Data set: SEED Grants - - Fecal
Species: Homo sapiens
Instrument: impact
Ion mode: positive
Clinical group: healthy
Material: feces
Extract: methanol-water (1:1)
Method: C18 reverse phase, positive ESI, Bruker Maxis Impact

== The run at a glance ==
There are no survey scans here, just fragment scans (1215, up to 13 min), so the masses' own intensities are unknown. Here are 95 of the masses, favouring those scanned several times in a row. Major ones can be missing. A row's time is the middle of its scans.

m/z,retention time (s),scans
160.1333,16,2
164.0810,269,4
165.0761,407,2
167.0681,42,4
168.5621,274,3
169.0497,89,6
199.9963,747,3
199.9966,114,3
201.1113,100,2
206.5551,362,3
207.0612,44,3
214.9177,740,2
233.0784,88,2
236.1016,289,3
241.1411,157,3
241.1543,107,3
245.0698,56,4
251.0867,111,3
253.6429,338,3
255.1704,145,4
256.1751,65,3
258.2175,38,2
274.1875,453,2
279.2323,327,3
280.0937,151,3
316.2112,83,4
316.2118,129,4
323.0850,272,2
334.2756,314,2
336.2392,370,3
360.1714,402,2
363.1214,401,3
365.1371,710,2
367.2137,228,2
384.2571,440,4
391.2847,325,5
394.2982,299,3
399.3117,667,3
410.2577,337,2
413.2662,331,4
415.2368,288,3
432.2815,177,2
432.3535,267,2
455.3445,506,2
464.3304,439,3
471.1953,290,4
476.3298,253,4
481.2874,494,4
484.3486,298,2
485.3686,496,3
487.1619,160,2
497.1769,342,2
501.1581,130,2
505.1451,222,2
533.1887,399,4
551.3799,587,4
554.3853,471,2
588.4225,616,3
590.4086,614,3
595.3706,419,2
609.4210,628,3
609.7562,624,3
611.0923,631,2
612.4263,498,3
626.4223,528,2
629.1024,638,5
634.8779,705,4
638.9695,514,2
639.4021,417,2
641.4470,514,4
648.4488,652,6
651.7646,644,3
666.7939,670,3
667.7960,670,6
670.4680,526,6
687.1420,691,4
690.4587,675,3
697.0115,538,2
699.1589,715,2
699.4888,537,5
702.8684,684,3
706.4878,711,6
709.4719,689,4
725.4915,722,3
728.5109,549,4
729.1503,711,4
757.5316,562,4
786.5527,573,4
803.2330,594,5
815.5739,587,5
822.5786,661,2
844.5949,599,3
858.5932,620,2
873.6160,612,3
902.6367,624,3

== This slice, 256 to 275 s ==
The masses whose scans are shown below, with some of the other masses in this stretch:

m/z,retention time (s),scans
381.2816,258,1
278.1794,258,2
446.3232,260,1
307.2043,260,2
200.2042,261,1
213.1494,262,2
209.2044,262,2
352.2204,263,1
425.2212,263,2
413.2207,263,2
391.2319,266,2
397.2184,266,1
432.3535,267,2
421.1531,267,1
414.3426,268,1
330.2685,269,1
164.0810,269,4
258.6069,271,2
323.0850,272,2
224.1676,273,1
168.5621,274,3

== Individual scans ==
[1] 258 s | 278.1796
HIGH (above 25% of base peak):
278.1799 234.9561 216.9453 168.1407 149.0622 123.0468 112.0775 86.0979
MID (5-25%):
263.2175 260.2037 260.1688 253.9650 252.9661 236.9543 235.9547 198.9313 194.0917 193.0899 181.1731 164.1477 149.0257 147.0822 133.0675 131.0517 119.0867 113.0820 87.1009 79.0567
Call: Neutral losses: H2O to 260.1688. By mass alone: 86.0979 C5H12N+.

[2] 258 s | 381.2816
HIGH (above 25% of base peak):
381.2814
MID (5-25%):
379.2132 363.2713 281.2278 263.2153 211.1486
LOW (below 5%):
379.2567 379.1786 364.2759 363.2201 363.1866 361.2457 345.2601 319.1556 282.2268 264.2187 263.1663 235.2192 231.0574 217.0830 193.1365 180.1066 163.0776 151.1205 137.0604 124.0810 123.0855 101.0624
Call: Neutral losses: H2O to 363.2713, 2 H2O to 345.2601.

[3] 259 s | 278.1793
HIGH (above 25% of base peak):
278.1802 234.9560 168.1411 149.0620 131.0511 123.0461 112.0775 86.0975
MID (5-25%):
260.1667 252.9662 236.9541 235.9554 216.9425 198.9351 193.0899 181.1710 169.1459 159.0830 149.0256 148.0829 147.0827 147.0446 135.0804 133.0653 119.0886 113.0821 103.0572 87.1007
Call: Neutral losses: H2O to 260.1667. By mass alone: 86.0975 C5H12N+.

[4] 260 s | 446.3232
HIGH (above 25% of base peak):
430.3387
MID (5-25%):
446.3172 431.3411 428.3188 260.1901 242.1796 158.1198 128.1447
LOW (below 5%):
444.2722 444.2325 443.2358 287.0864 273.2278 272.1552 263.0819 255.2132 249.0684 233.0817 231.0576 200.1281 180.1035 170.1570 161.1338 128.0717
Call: The ion is C27H44NO4+. This scan alone may not settle the call. Some main peaks are unassigned, so the spectrum may be mixed.

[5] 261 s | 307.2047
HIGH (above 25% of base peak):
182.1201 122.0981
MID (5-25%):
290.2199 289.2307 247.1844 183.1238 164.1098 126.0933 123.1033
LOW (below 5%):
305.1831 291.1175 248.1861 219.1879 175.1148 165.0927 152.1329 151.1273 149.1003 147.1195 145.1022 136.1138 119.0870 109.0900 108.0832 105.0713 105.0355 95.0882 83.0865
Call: Neutral losses: C2H4O2 to 247.1844. By mass alone: 122.0981 C8H12N+.

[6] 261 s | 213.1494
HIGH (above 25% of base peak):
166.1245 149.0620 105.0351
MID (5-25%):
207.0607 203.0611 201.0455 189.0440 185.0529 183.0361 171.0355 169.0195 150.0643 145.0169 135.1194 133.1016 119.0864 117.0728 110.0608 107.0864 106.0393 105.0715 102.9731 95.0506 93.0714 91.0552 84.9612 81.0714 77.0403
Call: Assigned product ions: 107.0864 C8H11+, 105.0715 C8H9+, 105.0351 C7H5O+, 95.0506 C6H7O+, 91.0552 C7H7+, 77.0403 C6H5+. Best ion formula, uncertain: C12H21O3+. Some main peaks are unassigned, so the spectrum may be mixed.

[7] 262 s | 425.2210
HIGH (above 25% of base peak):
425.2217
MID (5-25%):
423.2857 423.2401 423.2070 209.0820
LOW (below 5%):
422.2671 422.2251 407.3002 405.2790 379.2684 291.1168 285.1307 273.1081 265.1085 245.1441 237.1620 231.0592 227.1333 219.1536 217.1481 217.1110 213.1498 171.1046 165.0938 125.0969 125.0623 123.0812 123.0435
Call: No confident match or formula.

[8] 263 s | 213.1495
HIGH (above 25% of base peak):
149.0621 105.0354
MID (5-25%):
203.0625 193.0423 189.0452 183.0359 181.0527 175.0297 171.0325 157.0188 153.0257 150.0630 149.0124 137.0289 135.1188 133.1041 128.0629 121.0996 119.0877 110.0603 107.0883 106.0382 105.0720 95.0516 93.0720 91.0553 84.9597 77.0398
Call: Best ion formula, uncertain: C12H21O3+. This scan alone may not settle the call. Some main peaks are unassigned, so the spectrum may be mixed.

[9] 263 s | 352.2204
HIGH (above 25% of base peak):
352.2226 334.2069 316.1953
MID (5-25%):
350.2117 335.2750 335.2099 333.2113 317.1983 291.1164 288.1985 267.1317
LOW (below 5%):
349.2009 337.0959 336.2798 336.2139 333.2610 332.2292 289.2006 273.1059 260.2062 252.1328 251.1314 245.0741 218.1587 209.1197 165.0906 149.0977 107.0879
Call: Neutral losses: H2O to 334.2069, 2 H2O to 316.1953. Best ion formula, uncertain: C16H31N3NaO4+. This spectrum alone may not be enough to confirm it.

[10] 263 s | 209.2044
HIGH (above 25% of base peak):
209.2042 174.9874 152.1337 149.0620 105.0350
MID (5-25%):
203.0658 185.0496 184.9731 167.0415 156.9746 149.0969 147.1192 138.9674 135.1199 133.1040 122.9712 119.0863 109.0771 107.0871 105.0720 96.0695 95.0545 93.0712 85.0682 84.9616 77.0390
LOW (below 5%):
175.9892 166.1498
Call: By mass alone: 109.0771 C6H9N2+, 107.0871 C8H11+, 93.0712 C7H9+.

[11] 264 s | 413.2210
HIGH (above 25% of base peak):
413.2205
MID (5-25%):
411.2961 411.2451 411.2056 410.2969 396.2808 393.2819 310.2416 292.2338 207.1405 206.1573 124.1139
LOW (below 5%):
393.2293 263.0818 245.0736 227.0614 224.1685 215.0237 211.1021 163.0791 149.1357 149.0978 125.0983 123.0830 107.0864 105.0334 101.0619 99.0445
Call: By mass alone: 107.0864 C8H11+.

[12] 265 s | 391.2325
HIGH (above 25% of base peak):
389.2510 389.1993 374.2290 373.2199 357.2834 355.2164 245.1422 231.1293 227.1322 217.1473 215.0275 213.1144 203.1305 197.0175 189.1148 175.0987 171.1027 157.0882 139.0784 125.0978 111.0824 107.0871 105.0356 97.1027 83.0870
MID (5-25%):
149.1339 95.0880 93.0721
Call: Neutral losses: H2O to 373.2199. Best ion formula, uncertain: C19H35O8+. This scan alone may not settle the call.

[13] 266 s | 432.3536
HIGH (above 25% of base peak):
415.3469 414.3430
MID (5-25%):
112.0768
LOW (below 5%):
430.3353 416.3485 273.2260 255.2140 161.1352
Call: Neutral losses: H2O to 414.3430. Formula candidates: C24H50NO3S+ 0.26.

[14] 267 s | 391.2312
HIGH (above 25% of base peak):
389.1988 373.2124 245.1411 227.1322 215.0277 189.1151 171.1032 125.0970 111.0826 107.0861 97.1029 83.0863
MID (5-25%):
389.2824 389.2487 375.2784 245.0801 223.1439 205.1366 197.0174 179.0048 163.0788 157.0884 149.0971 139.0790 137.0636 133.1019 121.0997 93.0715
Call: Best ion formula, uncertain: C19H35O8+. This scan alone may not settle the call.

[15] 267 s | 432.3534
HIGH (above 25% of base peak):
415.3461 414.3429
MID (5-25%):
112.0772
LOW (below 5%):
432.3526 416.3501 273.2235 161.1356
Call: Neutral losses: H2O to 414.3429. The ion is C27H46NO3+. This scan alone may not settle the call.

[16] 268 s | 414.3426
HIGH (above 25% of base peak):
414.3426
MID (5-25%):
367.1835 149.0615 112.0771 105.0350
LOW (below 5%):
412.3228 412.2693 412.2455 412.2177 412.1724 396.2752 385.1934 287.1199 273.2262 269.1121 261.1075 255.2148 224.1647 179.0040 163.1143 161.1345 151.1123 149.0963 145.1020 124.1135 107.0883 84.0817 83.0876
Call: By mass alone: 124.1135 C8H14N+, 112.0771 C6H10NO+, 84.0817 C5H10N+.

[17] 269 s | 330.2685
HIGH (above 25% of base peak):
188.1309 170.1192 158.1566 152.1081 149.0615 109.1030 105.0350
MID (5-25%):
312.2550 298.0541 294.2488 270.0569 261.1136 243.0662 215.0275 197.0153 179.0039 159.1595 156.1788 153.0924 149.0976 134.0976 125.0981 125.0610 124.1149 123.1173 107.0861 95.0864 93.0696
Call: Neutral losses: H2O to 312.2550, 2 H2O to 294.2488. The ion is C18H36NO4+. This scan alone may not settle the call. Some main peaks are unassigned, so the spectrum may be mixed.

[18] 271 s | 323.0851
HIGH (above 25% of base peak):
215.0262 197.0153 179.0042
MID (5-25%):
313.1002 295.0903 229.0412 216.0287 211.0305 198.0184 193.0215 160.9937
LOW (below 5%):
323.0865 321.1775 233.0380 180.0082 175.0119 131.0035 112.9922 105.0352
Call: Formula candidates: C12H16N2NaO7+ 0.13.

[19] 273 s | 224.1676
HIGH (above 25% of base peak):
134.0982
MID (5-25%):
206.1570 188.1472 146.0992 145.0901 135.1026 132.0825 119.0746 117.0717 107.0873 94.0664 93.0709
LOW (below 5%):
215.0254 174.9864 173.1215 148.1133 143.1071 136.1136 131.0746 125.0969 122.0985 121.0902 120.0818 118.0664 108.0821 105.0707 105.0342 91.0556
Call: Best ion formula, uncertain: C13H22NO2+. This scan alone may not settle the call. Estimated probability 0.71.

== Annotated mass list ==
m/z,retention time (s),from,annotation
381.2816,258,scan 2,no label
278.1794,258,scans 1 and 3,no label
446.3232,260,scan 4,probably C27H44NO4+ (the spectrum may be mixed)
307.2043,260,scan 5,no label
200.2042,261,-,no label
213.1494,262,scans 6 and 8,tentatively C12H21O3+ (the spectrum may be mixed)
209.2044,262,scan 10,no label
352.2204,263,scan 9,tentatively C16H31N3NaO4+
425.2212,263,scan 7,no label
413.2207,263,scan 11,no label
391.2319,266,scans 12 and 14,tentatively C19H35O8+
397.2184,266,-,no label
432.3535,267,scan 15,probably C27H46NO3+
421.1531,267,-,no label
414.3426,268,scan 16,no label
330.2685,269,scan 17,probably C18H36NO4+ (the spectrum may be mixed)
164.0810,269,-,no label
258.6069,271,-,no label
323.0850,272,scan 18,no label
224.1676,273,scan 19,tentatively C13H22NO2+
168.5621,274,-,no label